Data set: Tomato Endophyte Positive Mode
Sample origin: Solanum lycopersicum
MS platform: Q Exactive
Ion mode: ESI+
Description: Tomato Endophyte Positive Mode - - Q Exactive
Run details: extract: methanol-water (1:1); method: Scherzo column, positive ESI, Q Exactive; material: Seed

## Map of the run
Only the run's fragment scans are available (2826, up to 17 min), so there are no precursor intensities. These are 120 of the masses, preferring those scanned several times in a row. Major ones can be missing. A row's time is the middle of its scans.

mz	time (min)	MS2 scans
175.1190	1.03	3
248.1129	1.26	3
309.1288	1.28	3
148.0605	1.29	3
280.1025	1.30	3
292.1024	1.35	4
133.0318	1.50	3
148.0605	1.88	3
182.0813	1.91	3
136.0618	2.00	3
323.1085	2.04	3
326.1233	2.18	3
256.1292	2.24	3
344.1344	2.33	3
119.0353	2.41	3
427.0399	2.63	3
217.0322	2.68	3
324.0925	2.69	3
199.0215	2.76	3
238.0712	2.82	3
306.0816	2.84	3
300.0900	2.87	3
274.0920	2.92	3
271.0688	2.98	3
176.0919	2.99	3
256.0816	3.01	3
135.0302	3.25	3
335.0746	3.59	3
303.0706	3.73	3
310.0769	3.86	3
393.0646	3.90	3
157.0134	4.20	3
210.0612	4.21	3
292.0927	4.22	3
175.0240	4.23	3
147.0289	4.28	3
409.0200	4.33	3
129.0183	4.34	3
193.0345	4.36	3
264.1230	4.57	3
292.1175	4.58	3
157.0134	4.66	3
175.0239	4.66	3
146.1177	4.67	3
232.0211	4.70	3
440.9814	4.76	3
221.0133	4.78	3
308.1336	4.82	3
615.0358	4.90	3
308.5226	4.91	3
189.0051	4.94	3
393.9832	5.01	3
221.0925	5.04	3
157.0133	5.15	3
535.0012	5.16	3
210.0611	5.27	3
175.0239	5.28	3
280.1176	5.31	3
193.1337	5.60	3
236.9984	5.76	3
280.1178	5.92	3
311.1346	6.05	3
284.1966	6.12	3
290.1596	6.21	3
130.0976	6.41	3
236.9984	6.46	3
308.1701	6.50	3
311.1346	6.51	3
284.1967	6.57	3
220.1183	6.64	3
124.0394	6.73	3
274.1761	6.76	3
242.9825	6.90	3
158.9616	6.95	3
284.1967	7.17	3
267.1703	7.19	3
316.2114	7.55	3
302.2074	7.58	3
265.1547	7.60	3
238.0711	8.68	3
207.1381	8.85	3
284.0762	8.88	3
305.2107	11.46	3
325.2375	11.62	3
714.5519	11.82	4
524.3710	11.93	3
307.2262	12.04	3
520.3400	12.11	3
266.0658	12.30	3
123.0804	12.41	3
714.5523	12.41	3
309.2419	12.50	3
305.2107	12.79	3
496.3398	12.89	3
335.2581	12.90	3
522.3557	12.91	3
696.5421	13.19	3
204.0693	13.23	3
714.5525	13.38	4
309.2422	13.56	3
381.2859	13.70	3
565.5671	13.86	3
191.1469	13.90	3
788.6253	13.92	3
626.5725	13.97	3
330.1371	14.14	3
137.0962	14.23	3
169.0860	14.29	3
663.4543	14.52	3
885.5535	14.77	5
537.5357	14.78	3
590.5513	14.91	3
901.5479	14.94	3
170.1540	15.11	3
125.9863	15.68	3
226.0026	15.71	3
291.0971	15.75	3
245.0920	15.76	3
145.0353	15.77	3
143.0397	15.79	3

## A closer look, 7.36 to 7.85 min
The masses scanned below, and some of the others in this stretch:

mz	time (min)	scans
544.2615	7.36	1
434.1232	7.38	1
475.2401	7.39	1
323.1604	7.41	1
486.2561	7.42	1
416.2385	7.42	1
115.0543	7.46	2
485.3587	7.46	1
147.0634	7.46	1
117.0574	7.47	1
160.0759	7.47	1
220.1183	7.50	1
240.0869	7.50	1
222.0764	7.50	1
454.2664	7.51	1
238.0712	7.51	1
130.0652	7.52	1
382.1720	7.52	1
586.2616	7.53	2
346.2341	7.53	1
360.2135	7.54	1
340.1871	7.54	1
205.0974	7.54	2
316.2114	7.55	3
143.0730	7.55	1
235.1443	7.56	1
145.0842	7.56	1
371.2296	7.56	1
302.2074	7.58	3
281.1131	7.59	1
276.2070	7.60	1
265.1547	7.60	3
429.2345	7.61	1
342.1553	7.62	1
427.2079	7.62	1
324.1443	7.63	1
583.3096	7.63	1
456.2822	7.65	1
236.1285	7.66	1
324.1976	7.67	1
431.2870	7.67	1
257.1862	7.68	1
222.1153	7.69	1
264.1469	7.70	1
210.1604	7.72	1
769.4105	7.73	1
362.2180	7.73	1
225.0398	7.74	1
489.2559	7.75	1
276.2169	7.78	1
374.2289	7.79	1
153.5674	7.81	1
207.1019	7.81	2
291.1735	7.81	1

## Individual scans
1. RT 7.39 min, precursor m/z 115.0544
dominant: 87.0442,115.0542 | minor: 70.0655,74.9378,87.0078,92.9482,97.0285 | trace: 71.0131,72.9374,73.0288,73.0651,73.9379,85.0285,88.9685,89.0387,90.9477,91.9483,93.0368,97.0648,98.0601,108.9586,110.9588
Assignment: Tentative composition C9H7+. Another ion of the same compound would help confirm this.

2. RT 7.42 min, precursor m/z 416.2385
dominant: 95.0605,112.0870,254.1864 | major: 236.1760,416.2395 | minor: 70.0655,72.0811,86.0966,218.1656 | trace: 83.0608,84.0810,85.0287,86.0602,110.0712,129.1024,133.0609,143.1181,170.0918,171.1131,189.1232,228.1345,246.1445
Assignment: Ion C19H34N3O7+, likely [M+H]+ of C19H33N3O7; structure open.
Peaks:
416.2395 = precursor
254.1864 = C13H24N3O2+
236.1760 = C13H22N3O+
218.1656 = C13H20N3+
112.0870 = C5H10N3+
95.0605 = C5H7N2+
86.0966 = C5H12N+
72.0811 = C4H10N+
70.0655 = C4H8N+

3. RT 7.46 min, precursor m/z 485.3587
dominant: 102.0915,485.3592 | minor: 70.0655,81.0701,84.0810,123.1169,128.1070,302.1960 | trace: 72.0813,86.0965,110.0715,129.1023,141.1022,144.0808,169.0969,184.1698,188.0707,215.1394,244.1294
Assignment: Tentatively CC1(C)CC(OC(=O)CCC(=O)OC2CC(C)(C)N(CCO)C(C)(C)C2)CC(C)(C)N1CCO or a related isomer (C26H48N2O6, [M+H]+). Class: Piperidines.
Structure candidates for C26H48N2O6 [M+H]+, most likely first:
CC1(C)CC(OC(=O)CCC(=O)OC2CC(C)(C)N(CCO)C(C)(C)C2)CC(C)(C)N1CCO, p=0.47
CCON1C(C)(C)CC(OC(=O)CCC(=O)OC2CC(C)(C)N(OCC)C(C)(C)C2)CC1(C)C, p=0.04
none of these, p=0.49
Peaks:
485.3592 = precursor
302.1960 = C15H28NO5+
184.1698 = C11H22NO+
128.1070 = C7H14NO+
123.1169 = C9H15+
102.0915 = C5H12NO+
84.0810 = C5H10N+
81.0701 = C6H9+
70.0655 = C4H8N+

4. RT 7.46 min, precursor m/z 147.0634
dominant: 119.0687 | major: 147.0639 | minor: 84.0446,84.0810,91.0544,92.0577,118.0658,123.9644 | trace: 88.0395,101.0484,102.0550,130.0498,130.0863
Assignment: Composition C9H8NO+; not identified further. The selected precursor is its M+1 isotope peak.

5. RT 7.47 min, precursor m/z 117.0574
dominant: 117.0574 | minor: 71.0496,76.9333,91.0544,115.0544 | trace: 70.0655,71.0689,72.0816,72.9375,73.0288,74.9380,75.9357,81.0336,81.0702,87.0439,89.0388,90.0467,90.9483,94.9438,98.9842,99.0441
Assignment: Losses from the precursor: HCN to 90.0467. Fragments with one fitting formula: 89.0388 C7H5+.

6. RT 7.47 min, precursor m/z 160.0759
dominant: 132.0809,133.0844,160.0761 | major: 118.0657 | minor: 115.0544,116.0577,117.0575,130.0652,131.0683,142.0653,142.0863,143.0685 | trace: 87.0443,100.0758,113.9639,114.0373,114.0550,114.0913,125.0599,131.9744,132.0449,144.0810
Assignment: Ion C10H10NO+, likely [M+H]+ of C10H9NO; structure open. Class: Indoles and derivatives.
Structure candidates for C10H9NO [M+H]+, most likely first:
Indole-3-acetaldehyde, O=CCc1c[nH]c2ccccc12, p=0.28
none of these, p=0.72
Peaks:
160.0761 = precursor
142.0653 = C10H8N+ (loss of H2O)
132.0809 = C9H10N+ (loss of CO)
130.0652 = C9H8N+ (loss of CH2O)
118.0657 = C8H8N+ (loss of C2H2O)
117.0575 = C8H7N+•
115.0544 = C9H7+ (loss of CH3NO)

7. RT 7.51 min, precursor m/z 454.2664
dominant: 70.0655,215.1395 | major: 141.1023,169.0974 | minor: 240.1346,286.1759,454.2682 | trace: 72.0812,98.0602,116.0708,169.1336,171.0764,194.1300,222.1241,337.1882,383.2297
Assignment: [M+H]+ of C21H35N5O6; probably CC(N)C(=O)N1CCCC1C(=O)NC(C)C(=O)N1CCCC1C(=O)NC(C(=O)O)C(C)C or a near isomer. Class: Polypeptides.
Peaks:
454.2682 = precursor
286.1759 = C13H24N3O4+
240.1346 = C11H18N3O3+
215.1395 = C10H19N2O3+
169.0974 = C8H13N2O2+
141.1023 = C7H13N2O+
70.0655 = C4H8N+

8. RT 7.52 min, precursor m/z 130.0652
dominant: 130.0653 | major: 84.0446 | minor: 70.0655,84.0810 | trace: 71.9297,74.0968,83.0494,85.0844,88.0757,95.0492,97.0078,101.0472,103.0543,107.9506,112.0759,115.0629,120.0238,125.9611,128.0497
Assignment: Composition C9H8N+; not identified further. A better scan would help confirm this.

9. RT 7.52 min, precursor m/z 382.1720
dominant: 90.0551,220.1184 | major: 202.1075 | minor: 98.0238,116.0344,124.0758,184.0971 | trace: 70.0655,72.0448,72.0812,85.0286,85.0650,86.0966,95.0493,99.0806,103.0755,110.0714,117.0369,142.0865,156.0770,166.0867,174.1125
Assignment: Tentatively CC(C)(COC1OC(CO)C(O)C(O)C1O)C(O)C(=O)NCCC(=O)O or a related isomer (C15H27NO10, [M+H]+). Class: Fatty Acyls.
Structure candidates for C15H27NO10 [M+H]+, most likely first:
CC(C)(COC1OC(CO)C(O)C(O)C1O)C(O)C(=O)NCCC(=O)O, p=0.23
none of these, p=0.77
Peaks:
220.1184 = C9H18NO5+
202.1075 = C9H16NO4+
184.0971 = C9H14NO3+
124.0758 = C7H10NO+
116.0344 = C4H6NO3+
98.0238 = C4H4NO2+
90.0551 = C3H8NO2+

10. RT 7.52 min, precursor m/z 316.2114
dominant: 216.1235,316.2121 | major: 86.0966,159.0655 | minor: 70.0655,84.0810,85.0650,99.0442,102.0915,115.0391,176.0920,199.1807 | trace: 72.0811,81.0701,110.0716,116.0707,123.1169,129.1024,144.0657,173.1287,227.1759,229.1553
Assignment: [M+H]+ of C16H29NO5; best candidate, uncertain: COC(=O)CCC(=O)OCCN1C(C)(C)CC(O)CC1(C)C.
Structure candidates for C16H29NO5 [M+H]+, most likely first:
COC(=O)CCC(=O)OCCN1C(C)(C)CC(O)CC1(C)C, p=0.56
C=C(CC(=O)OC)OOCCN1C(C)(C)CC(O)CC1(C)C, p=0.04
none of these, p=0.40
Peaks:
316.2121 = precursor
216.1235 = C10H18NO4+
176.0920 = C7H14NO4+
159.0655 = C7H11O4+
144.0657 = C6H10NO3+
123.1169 = C9H15+
116.0707 = C5H10NO2+
115.0391 = C5H7O3+
102.0915 = C5H12NO+
99.0442 = C5H7O2+
86.0966 = C5H12N+
85.0650 = C5H9O+
84.0810 = C5H10N+
81.0701 = C6H9+
70.0655 = C4H8N+

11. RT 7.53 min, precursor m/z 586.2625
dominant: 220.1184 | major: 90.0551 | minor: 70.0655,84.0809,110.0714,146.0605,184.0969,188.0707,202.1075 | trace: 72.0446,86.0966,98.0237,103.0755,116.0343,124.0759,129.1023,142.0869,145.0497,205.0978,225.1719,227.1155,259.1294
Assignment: Fragments with one fitting formula: 110.0714 C5H8N3+, 90.0551 C3H8NO2+, 84.0809 C5H10N+, 70.0655 C4H8N+.

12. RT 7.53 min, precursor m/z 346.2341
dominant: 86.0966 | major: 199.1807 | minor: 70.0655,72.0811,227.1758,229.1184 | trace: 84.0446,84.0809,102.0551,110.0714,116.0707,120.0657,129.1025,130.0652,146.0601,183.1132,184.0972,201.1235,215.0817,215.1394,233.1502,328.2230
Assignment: Tentatively Leu-Leu-Thr, CC(C)CC(N)C(=O)NC(CC(C)C)C(=O)NC(C(=O)O)C(C)O or a related isomer (C16H31N3O5, [M+H]+). Class: Polypeptides.
Peaks:
229.1184 = C10H17N2O4+
227.1758 = C12H23N2O2+
201.1235 = C9H17N2O3+
199.1807 = C11H23N2O+
86.0966 = C5H12N+
72.0811 = C4H10N+
70.0655 = C4H8N+

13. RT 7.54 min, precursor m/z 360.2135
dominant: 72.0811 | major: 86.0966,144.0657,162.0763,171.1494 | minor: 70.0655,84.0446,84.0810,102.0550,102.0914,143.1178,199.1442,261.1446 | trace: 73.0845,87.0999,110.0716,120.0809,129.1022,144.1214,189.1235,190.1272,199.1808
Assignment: Tentatively Val-Ile-Glu, CCC(C)C(NC(=O)C(N)C(C)C)C(=O)NC(CCC(=O)O)C(=O)O or a related isomer (C16H29N3O6, [M+H]+).
Peaks:
261.1446 = C11H21N2O5+ (loss of C5H9NO)
199.1808 = C11H23N2O+
199.1442 = C10H19N2O2+
171.1494 = C9H19N2O+
162.0763 = C6H12NO4+
144.0657 = C6H10NO3+
143.1178 = C7H15N2O+
129.1022 = C6H13N2O+
102.0914 = C5H12NO+
102.0550 = C4H8NO2+
86.0966 = C5H12N+
84.0810 = C5H10N+
84.0446 = C4H6NO+
72.0811 = C4H10N+
70.0655 = C4H8N+

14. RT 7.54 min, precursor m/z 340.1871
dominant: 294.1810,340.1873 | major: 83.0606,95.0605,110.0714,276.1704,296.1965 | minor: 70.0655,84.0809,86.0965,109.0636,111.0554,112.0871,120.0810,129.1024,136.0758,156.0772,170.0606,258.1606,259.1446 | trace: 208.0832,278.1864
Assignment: Ion C16H26N3O5+, likely [M+H]+ of C16H25N3O5; structure open.
Peaks:
340.1873 = precursor
296.1965 = C15H26N3O3+ (loss of CO2)
294.1810 = C15H24N3O3+ (loss of CH2O2)
278.1864 = C15H24N3O2+ (loss of CH2O3)
276.1704 = C15H22N3O2+ (loss of CH2O2 + H2O)
259.1446 = C15H19N2O2+
258.1606 = C15H20N3O+
170.0606 = C11H8NO+
156.0772 = C6H10N3O2+
136.0758 = C8H10NO+
129.1024 = C6H13N2O+
120.0810 = C8H10N+
112.0871 = C5H10N3+
111.0554 = C5H7N2O+
110.0714 = C5H8N3+
109.0636 = C5H7N3+•
95.0605 = C5H7N2+
86.0965 = C5H12N+
84.0809 = C5H10N+
83.0606 = C4H7N2+
70.0655 = C4H8N+

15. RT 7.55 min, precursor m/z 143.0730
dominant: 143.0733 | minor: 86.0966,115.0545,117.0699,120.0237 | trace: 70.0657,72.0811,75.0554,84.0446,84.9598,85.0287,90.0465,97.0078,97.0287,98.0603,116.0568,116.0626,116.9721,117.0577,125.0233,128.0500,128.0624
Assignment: Losses from the precursor: HCN to 116.0626. Fragments with one fitting formula: 115.0545 C9H7+.

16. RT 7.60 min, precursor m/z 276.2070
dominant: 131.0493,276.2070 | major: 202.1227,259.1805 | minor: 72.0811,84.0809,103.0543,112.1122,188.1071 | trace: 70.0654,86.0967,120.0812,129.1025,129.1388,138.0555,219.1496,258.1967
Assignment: Ion C16H26N3O+, likely [M+H]+ of C16H25N3O; structure open. Class: Benzene and substituted derivatives.
Structure candidates for C16H25N3O [M+H]+, most likely first:
N-[4-(3-aminopropylamino)butyl]-3-phenylprop-2-enamide, NCCCNCCCCNC(=O)C=Cc1ccccc1 (in silico), p=0.22
none of these, p=0.78
Peaks:
276.2070 = precursor
259.1805 = C16H23N2O+ (loss of NH3)
202.1227 = C13H16NO+ (loss of C3H10N2)
188.1071 = C12H14NO+ (loss of C4H12N2)
131.0493 = C9H7O+
129.1388 = C7H17N2+
112.1122 = C7H14N+
103.0543 = C8H7+
84.0809 = C5H10N+
72.0811 = C4H10N+
70.0654 = C4H8N+

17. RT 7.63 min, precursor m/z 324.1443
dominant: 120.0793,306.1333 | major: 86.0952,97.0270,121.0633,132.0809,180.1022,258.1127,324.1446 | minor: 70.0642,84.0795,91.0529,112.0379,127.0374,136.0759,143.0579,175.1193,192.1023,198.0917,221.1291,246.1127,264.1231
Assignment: Tentatively COC(=O)C(Cc1ccccc1)NCC(=O)C(O)C(O)C(O)CO or a related isomer (C16H23NO7, [M+H-H2O]+).
Structure candidates for C16H23NO7 [M+H-H2O]+, most likely first:
COC(=O)C(Cc1ccccc1)NCC(=O)C(O)C(O)C(O)CO, p=0.35
none of these, p=0.65
Peaks:
324.1446 = precursor
306.1333 = C16H20NO5+ (loss of H2O)
264.1231 = C14H18NO4+ (loss of C2H4O2)
258.1127 = C15H16NO3+
246.1127 = C14H16NO3+ (loss of C2H6O3)
198.0917 = C13H12NO+
192.1023 = C11H14NO2+
180.1022 = C10H14NO2+
136.0759 = C8H10NO+
132.0809 = C9H10N+
70.0642 = C4H8N+

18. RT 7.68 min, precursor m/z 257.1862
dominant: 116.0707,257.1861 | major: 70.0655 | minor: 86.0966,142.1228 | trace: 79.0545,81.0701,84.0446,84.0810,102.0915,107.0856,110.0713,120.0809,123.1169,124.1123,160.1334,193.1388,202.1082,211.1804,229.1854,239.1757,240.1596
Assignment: Ion C13H25N2O3+, likely [M+H]+ of C13H24N2O3; structure open. Class: Carboxylic acids and derivatives.
Structure candidates for C13H24N2O3 [M+H]+, most likely first:
NCCCCCCCC(=O)N1CCCC1C(=O)O (in silico), p=0.22
none of these, p=0.78
Peaks:
257.1861 = precursor
160.1334 = C8H18NO2+ (loss of C5H7NO)
142.1228 = C8H16NO+
116.0707 = C5H10NO2+
86.0966 = C5H12N+
70.0655 = C4H8N+

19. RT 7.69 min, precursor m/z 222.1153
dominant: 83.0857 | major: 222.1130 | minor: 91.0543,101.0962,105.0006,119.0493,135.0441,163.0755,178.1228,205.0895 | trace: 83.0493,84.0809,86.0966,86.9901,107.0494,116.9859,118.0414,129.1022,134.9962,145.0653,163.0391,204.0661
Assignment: Composition C9H20NO3S+; not identified further. Class: Carboxylic acids and derivatives.
Peaks:
205.0895 = C9H17O3S+ (loss of NH3)
119.0493 = C8H7O+
105.0006 = C3H5O2S+
101.0962 = C6H13O+
91.0543 = C7H7+
83.0857 = C6H11+

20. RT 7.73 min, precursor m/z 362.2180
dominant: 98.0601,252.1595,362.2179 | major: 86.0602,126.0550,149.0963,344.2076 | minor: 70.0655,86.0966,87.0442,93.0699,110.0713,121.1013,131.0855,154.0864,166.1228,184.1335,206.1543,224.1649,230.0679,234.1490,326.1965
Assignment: Best formula C17H31NO7 as [M+H]+; not identified further.
Peaks:
362.2179 = precursor
344.2076 = C17H30NO6+ (loss of H2O)
326.1965 = C17H28NO5+ (loss of 2 H2O)
252.1595 = C14H22NO3+
234.1490 = C14H20NO2+
224.1649 = C13H22NO2+
184.1335 = C10H18NO2+
166.1228 = C10H16NO+
154.0864 = C8H12NO2+
149.0963 = C10H13O+
131.0855 = C10H11+
126.0550 = C6H8NO2+
121.1013 = C9H13+
98.0601 = C5H8NO+
93.0699 = C7H9+
87.0442 = C4H7O2+
86.0966 = C5H12N+
86.0602 = C4H8NO+
70.0655 = C4H8N+

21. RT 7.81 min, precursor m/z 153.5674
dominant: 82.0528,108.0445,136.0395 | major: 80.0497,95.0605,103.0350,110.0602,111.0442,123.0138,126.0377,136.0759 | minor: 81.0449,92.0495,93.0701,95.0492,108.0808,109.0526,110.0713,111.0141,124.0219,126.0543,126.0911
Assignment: No annotation.

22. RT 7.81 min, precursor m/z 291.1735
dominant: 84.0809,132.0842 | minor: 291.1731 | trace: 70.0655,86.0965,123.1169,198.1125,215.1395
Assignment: Ion C13H27N2O3S+, likely [M+H]+ of C13H26N2O3S; structure open. Class: Carboxylic acids and derivatives.
Peaks:
291.1731 = precursor
132.0842 = C6H14NS+
84.0809 = C5H10N+

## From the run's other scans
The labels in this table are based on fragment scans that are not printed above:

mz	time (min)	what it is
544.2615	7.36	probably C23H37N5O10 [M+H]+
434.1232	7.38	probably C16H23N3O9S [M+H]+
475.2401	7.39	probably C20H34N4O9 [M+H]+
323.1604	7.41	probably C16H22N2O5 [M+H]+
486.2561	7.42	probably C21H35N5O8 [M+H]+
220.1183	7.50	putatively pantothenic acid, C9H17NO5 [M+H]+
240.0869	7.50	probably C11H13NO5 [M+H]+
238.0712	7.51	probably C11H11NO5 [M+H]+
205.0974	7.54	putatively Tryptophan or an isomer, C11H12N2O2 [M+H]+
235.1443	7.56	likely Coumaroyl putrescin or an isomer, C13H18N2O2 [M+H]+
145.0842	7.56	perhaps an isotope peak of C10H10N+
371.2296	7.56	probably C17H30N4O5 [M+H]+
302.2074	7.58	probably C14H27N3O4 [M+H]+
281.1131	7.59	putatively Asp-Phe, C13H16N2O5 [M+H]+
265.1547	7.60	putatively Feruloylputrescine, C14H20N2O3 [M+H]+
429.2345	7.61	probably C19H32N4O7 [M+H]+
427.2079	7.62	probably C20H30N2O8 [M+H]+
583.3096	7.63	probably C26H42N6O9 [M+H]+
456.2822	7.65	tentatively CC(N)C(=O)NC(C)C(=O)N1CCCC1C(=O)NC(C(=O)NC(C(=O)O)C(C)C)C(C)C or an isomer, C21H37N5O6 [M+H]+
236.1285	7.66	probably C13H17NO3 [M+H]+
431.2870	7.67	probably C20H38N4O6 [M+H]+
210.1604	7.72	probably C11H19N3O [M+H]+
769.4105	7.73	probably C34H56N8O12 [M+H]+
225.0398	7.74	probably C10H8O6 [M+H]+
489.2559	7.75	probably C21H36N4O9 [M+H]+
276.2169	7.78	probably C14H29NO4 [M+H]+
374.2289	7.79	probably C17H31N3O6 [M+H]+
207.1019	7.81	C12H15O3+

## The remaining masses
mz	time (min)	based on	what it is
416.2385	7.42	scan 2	probably C19H33N3O7 [M+H]+
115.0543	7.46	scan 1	tentatively C9H7+
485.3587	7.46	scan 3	tentatively CC1(C)CC(OC(=O)CCC(=O)OC2CC(C)(C)N(CCO)C(C)(C)C2)CC(C)(C)N1CCO or an isomer, C26H48N2O6 [M+H]+, usually a lab contaminant
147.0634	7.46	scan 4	perhaps an isotope peak of C9H8NO+
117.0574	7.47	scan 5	no label
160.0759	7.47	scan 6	probably C10H9NO [M+H]+
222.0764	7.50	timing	probably [M+H-H2O]+ of the molecule that gives 240.0869 (C11H13NO5)
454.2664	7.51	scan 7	likely CC(N)C(=O)N1CCCC1C(=O)NC(C)C(=O)N1CCCC1C(=O)NC(C(=O)O)C(C)C or an isomer, C21H35N5O6 [M+H]+
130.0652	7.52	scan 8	probably C9H8N+
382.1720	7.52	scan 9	tentatively CC(C)(COC1OC(CO)C(O)C(O)C1O)C(O)C(=O)NCCC(=O)O or an isomer, C15H27NO10 [M+H]+
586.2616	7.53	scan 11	no label
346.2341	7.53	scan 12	tentatively Leu-Leu-Thr or an isomer, C16H31N3O5 [M+H]+
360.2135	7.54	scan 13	tentatively Val-Ile-Glu or an isomer, C16H29N3O6 [M+H]+
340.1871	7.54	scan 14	probably C16H25N3O5 [M+H]+
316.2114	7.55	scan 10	tentatively COC(=O)CCC(=O)OCCN1C(C)(C)CC(O)CC1(C)C, C16H29NO5 [M+H]+, usually a lab contaminant
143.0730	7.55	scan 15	no label
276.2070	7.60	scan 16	probably C16H25N3O [M+H]+
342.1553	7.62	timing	probably [M+H]+ of the molecule that gives 324.1443 (tentatively COC(=O)C(Cc1ccccc1)NCC(=O)C(O)C(O)C(O)CO or an isomer)
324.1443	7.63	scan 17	tentatively COC(=O)C(Cc1ccccc1)NCC(=O)C(O)C(O)C(O)CO or an isomer, C16H23NO7 [M+H-H2O]+
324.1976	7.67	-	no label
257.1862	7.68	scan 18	probably C13H24N2O3 [M+H]+
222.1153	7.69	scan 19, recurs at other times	C9H20NO3S+ (perhaps background, or a peak's tail)
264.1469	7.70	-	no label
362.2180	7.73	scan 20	probably C17H31NO7 [M+H]+
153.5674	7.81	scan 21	no label
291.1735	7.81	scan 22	probably C13H26N2O3S [M+H]+

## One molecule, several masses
- At 7.50 min, 2 masses probably come from one molecule, C11H13NO5: 240.0869 [M+H]+ and 222.0764 [M+H-H2O]+.
- At 7.63 min, 2 masses probably come from one molecule, tentatively COC(=O)C(Cc1ccccc1)NCC(=O)C(O)C(O)C(O)CO or an isomer (C16H23NO7): 324.1443 [M+H-H2O]+ and 342.1553 [M+H]+.